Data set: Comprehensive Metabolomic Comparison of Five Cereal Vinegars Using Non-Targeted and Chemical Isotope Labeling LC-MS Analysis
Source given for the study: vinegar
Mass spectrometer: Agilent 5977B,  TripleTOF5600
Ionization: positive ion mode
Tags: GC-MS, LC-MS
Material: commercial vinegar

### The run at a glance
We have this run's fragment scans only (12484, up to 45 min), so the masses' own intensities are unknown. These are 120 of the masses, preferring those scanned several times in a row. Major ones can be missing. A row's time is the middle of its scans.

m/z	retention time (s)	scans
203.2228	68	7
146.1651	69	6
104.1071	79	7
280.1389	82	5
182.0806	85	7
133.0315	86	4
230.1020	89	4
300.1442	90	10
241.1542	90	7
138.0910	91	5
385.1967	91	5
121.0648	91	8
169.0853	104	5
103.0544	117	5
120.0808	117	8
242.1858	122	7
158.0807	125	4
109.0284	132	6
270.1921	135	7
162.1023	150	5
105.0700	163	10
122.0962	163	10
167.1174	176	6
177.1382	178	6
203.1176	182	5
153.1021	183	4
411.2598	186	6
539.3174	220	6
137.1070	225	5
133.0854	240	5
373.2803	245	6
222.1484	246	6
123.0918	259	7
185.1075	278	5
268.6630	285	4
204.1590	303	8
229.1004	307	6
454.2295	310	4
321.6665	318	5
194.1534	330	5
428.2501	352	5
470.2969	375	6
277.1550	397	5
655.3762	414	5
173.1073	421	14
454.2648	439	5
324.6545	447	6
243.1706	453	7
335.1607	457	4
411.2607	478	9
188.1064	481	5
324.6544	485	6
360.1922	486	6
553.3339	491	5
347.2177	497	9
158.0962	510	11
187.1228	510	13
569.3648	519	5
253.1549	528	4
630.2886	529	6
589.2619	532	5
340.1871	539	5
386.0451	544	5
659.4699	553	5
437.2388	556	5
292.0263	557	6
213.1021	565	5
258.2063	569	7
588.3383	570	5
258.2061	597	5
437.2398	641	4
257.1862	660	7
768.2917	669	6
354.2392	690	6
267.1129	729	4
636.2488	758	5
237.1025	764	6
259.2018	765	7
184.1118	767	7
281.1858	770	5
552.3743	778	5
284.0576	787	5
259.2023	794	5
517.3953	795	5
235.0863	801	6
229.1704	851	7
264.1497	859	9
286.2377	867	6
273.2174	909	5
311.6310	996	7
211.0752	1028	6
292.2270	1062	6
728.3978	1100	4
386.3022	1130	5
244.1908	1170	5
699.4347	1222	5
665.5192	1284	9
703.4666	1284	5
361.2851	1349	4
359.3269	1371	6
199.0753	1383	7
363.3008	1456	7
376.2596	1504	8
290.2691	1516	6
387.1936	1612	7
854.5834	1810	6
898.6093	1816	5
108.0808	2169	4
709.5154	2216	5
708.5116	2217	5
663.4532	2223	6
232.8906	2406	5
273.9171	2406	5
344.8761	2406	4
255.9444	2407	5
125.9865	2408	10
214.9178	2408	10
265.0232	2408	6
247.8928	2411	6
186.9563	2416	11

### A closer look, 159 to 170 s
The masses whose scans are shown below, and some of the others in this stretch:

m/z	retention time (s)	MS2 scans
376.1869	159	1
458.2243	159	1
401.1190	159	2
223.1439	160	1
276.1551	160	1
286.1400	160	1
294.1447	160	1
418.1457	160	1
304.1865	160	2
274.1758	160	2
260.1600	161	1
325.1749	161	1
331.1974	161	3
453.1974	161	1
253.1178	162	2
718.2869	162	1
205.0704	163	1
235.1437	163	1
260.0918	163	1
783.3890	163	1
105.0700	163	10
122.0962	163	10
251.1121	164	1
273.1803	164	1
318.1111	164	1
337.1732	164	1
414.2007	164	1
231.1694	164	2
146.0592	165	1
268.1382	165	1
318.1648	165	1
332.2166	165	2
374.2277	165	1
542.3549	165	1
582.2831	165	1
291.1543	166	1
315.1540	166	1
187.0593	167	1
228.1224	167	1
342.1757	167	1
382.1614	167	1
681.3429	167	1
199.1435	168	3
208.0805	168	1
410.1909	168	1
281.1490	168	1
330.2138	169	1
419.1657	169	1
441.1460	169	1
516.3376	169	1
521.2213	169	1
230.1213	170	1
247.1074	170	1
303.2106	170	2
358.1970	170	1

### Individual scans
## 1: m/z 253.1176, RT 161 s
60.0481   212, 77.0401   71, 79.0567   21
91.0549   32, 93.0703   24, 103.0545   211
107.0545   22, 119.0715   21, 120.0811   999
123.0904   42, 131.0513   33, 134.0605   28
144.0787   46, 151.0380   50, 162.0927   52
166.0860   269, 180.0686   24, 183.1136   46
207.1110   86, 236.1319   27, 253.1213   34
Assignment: Ion formula C12H17N2O4+; adduct and structure open. Likely class: Carboxylic acids and derivatives.
Annotated peaks: 103.0545 C8H7+ | 120.0811 C8H10N+ | 151.0380 C8H7O3+ | 166.0860 C9H12NO2+ (C3H5NO2 lost) | 183.1136 C9H15N2O2+ (C3H2O2 lost) | 253.1213 precursor

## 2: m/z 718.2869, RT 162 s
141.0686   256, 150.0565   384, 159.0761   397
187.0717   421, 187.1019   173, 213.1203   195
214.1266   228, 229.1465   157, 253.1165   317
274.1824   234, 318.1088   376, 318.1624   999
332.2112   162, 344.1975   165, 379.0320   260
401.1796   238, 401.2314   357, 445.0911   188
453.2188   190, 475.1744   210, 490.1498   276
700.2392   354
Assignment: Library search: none. No formula scored well. Low-mass fragments fit 159.0761 C6H11N2O3+.

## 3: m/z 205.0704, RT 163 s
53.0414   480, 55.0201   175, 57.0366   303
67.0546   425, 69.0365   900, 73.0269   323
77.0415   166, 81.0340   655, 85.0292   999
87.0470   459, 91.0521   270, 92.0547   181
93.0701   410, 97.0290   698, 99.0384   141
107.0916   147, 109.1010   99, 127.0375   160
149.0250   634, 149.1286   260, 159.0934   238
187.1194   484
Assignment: Ion formula C8H13O6+; adduct and structure open. This scan alone may not settle the call. Much of the strong signal is not assigned to this ion.

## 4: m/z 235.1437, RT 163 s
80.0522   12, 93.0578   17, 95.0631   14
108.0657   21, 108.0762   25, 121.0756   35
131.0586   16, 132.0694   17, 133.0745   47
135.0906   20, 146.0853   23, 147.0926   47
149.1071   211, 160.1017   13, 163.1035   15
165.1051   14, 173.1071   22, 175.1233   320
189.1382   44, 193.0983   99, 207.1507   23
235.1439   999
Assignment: Ion C13H19N2O2+, likely [M+H]+ of C13H18N2O2; structure open.
Annotated peaks: 121.0756 C7H9N2+ | 135.0906 C8H11N2+ | 147.0926 C9H11N2+ (C4H8O2 lost) | 149.1071 C9H13N2+ (C4H6O2 lost) | 173.1071 C11H13N2+ (C2H6O2 lost) | 175.1233 C11H15N2+ (C2H4O2 lost) | 189.1382 C12H17N2+ (CH2O2 lost) | 193.0983 C10H13N2O2+ (C3H6 lost) | 207.1507 C12H19N2O+ (CO lost) | 235.1439 precursor

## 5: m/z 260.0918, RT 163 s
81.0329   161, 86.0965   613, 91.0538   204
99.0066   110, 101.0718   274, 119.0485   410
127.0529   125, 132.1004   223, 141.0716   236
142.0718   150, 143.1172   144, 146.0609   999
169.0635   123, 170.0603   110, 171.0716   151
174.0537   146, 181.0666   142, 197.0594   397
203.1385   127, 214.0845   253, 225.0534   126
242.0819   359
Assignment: Ion C14H14NO4+, likely [M+H]+ of C14H13NO4; structure open.
Annotated peaks: 81.0329 C5H5O+ | 91.0538 C7H7+ | 99.0066 C4H3O3+ | 119.0485 C8H7O+ | 146.0609 C9H8NO+ | 170.0603 C11H8NO+ (C3H6O3 lost) | 174.0537 C10H8NO2+ (C4H6O2 lost) | 197.0594 C13H9O2+ (CH5NO2 lost) | 225.0534 C14H9O3+ (H2O + NH3 lost) | 242.0819 C14H12NO3+ (H2O lost)

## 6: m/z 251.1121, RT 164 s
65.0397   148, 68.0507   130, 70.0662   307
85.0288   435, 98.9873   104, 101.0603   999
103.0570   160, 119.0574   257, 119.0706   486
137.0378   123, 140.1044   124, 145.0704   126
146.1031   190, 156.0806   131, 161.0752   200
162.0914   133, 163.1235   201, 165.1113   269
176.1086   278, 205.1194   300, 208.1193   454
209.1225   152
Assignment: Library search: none. No formula scored well. Losses from the precursor: C3H2O3 to 165.1113, C5H8O4 to 119.0706. Low-mass fragments fit 119.0706 C5H11O3+, 101.0603 C5H9O2+, 85.0288 C4H5O2+, 70.0662 C4H8N+, 68.0507 C4H6N+, 65.0397 C5H5+.

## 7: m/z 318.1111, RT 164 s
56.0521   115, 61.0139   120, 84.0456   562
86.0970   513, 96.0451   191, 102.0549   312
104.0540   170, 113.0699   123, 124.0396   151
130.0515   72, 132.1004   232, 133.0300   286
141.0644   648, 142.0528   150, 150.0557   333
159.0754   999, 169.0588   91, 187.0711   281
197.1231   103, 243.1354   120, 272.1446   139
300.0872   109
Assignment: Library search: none. No formula scored well. Low-mass fragments fit 102.0549 C4H8NO2+, 96.0451 C5H6NO+, 86.0970 C5H12N+, 84.0456 C4H6NO+.

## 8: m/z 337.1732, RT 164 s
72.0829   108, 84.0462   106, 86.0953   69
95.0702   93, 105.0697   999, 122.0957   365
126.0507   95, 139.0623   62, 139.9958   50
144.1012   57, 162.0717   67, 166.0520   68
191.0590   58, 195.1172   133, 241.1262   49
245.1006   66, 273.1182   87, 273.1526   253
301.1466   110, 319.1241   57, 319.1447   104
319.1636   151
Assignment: Ion formula C15H26N2NaO5+; adduct and structure open. Another ion of the same compound would help confirm this.
Annotated peaks: 86.0953 C5H12N+ | 105.0697 C8H9+ | 122.0957 C8H12N+ | 139.9958 C3H3NNaO4+ | 144.1012 C7H14NO2+ | 319.1636 C15H24N2NaO4+ (H2O lost)

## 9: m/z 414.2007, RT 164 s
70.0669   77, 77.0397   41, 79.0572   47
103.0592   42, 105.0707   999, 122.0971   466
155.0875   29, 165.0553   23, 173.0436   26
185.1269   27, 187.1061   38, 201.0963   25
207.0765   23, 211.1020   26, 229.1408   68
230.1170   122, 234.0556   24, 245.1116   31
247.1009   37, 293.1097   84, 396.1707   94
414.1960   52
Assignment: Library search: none. No formula scored well. Low-mass fragments fit 122.0971 C8H12N+, 105.0707 C8H9+.

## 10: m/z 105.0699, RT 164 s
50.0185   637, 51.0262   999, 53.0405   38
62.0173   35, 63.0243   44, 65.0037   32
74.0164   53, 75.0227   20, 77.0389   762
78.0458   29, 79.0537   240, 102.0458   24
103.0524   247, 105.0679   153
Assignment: Ion formula C8H9+; adduct and structure open. This scan alone may not settle the call. Much of the strong signal is not assigned to this ion.

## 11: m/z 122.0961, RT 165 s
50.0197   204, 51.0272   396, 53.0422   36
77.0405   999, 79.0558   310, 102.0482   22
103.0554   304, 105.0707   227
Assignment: Ion formula C8H12N+; adduct and structure open. Another ion of the same compound would help confirm this. Much of the strong signal is not assigned to this ion.

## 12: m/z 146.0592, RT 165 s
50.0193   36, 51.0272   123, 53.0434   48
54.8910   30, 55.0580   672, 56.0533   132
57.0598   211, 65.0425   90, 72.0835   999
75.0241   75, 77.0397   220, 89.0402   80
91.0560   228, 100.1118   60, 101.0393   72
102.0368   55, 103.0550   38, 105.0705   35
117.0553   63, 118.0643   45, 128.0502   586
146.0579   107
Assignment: Ion formula probably C9H8NO+. This scan alone may not settle the call. Much of the strong signal is not assigned to this ion.

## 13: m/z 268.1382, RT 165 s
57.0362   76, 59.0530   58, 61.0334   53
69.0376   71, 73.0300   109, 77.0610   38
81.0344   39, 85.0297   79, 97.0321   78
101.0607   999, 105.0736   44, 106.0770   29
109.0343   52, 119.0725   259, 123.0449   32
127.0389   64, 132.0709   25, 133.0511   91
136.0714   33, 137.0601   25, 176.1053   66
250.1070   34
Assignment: Ion formula C10H22NO7+; adduct and structure open.
Annotated peaks: 101.0607 C5H9O2+ | 127.0389 C6H7O3+

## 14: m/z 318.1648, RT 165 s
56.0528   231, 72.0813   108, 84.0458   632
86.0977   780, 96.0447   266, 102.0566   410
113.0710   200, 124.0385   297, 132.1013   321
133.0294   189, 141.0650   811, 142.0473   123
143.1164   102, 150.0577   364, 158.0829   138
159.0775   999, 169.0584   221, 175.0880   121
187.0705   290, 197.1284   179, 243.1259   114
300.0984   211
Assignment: Ion C13H24N3O6+, likely [M+H]+ of C13H23N3O6; structure open.
Annotated peaks: 72.0813 C4H10N+ | 86.0977 C5H12N+ | 96.0447 C5H6NO+ | 113.0710 C5H9N2O+ | 124.0385 C6H6NO2+ | 132.1013 C6H14NO2+ | 133.0294 C8H5O2+ | 141.0650 C6H9N2O2+ | 158.0829 C10H10N2+• | 159.0775 C6H11N2O3+ | 187.0705 C7H11N2O4+ | 197.1284 C10H17N2O2+
Chance of each structure for C13H23N3O6 [M+H]+: Gly-Glu-Leu, CC(C)CC(NC(=O)C(CCC(=O)O)NC(=O)CN)C(=O)O (0.11) | Gly-Glu-Ile, CCC(C)C(NC(=O)C(CCC(=O)O)NC(=O)CN)C(=O)O (0.08) | not listed (0.81)

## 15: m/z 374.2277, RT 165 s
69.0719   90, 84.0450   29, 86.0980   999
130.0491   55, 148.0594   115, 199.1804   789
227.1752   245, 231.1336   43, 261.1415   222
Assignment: Ion formula C17H32N3O6+; adduct and structure open. Much of the strong signal is not assigned to this ion.

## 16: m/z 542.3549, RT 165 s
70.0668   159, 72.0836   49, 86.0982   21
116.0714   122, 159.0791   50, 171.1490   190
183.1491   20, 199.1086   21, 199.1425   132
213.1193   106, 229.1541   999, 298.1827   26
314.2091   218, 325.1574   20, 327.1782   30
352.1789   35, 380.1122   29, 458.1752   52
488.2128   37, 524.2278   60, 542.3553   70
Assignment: Ion C26H48N5O7+, likely [M+H]+ of C26H47N5O7; structure open.
Annotated peaks: 116.0714 C5H10NO2+ | 171.1490 C9H19N2O+ | 213.1193 C5H17N4O5+ | 229.1541 C11H21N2O3+ | 542.3553 precursor
Chance of each structure for C26H47N5O7 [M+H]+: CCC(C)C(NC(=O)C1CCCN1C(=O)C(NC(=O)C(NC(=O)C(N)C(C)O)C(C)CC)C(C)C)C(=O)O (in silico) (0.05) | CCC(C)C(NC(=O)C1CCCN1C(=O)C(NC(=O)C(NC(=O)C(N)CC(C)C)C(C)O)C(C)C)C(=O)O (in silico) (0.04) | CCCC(O)CC(=O)NC(CCN)C(=O)NC(C(=O)N1CCCC1C(=O)NC(C(=O)O)C(C)CC)C(C)C (in silico) (0.03) | not listed (0.88)

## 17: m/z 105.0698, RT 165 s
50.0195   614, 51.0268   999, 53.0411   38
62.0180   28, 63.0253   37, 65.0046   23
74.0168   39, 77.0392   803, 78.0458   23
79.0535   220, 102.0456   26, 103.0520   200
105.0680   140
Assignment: Ion formula C8H9+; adduct and structure open. This scan alone may not settle the call. Much of the strong signal is not assigned to this ion.

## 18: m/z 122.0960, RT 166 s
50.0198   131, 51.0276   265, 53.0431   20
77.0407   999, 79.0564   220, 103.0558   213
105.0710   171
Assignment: Ion formula probably C8H12N+. Another ion of the same compound would help confirm this. Much of the strong signal is not assigned to this ion.

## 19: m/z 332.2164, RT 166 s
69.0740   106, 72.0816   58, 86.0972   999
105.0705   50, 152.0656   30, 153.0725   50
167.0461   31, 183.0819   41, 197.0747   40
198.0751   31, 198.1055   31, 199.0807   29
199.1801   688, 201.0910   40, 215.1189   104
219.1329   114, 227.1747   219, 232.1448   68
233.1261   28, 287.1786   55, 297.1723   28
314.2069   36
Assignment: Ion C15H30N3O5+, likely [M+H]+ of C15H29N3O5; structure open.
Annotated peaks: 72.0816 C4H10N+ | 86.0972 C5H12N+ | 105.0705 C8H9+ | 199.1801 C11H23N2O+ | 215.1189 C13H15N2O+ | 219.1329 C9H19N2O4+ | 227.1747 C12H23N2O2+ | 232.1448 C13H18N3O+

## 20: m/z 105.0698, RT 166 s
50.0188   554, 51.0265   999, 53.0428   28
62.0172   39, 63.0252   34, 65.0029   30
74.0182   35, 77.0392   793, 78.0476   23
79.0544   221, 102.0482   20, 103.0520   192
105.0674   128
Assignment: Ion formula C8H9+; adduct and structure open. This scan alone may not settle the call. Much of the strong signal is not assigned to this ion.

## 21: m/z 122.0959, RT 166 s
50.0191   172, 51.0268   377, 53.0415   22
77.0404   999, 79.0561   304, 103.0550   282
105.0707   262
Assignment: Ion formula probably C8H12N+. Another ion of the same compound would help confirm this. Much of the strong signal is not assigned to this ion.

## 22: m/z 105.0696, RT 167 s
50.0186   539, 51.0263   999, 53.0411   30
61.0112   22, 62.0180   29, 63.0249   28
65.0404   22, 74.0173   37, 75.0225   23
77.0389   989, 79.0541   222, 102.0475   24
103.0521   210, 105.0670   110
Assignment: Ion formula C8H9+; adduct and structure open. This scan alone may not settle the call. Much of the strong signal is not assigned to this ion.

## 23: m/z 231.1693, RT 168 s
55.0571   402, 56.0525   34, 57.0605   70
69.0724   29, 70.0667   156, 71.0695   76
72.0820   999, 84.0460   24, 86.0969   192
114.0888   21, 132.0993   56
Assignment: Tentatively ValylIsoleucine, CCC(C)C(NC(=O)C(N)C(C)C)C(=O)O or a related isomer (C11H22N2O3, [M+H]+). Likely class: Carboxylic acids and derivatives. This scan alone may not settle the call.
Annotated peaks: 72.0820 C4H10N+ | 86.0969 C5H12N+

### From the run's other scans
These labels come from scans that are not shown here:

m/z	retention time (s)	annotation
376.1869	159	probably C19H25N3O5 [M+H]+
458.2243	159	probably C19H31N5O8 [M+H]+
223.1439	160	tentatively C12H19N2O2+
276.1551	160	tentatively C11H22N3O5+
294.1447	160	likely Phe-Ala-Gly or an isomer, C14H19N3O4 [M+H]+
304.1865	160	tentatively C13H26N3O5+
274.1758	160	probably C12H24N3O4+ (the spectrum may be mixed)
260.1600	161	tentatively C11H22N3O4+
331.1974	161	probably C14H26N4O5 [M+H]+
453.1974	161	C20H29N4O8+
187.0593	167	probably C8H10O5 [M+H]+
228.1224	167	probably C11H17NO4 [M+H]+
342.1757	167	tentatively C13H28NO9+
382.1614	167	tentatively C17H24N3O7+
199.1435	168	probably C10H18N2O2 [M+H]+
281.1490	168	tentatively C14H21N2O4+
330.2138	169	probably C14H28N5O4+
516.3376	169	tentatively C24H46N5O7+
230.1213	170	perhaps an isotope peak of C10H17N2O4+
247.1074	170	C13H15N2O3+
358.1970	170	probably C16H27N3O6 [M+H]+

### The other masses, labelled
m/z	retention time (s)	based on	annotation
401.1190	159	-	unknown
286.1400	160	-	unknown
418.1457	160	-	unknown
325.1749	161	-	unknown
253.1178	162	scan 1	C12H17N2O4+
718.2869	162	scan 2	unknown
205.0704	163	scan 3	probably C8H13O6+ (the spectrum may be mixed)
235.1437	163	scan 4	probably C13H18N2O2 [M+H]+
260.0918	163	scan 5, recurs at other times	probably C14H13NO4 [M+H]+ (perhaps background, or a peak's tail)
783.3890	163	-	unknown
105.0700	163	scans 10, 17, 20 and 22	probably C8H9+ (the spectrum may be mixed)
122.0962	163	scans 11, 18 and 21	probably C8H12N+ (the spectrum may be mixed)
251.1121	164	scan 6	unknown
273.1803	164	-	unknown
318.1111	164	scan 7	unknown
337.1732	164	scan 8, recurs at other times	probably C15H26N2NaO5+ (perhaps background, or a peak's tail)
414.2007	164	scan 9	unknown
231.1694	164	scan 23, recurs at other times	tentatively ValylIsoleucine or an isomer, C11H22N2O3 [M+H]+ (perhaps background, or a peak's tail)
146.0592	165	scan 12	tentatively C9H8NO+ (the spectrum may be mixed)
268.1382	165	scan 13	C10H22NO7+
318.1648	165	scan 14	probably C13H23N3O6 [M+H]+
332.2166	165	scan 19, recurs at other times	probably C15H29N3O5 [M+H]+ (perhaps background, or a peak's tail)
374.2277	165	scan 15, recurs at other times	probably C17H32N3O6+ (the spectrum may be mixed) (perhaps background, or a peak's tail)
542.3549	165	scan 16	probably C26H47N5O7 [M+H]+
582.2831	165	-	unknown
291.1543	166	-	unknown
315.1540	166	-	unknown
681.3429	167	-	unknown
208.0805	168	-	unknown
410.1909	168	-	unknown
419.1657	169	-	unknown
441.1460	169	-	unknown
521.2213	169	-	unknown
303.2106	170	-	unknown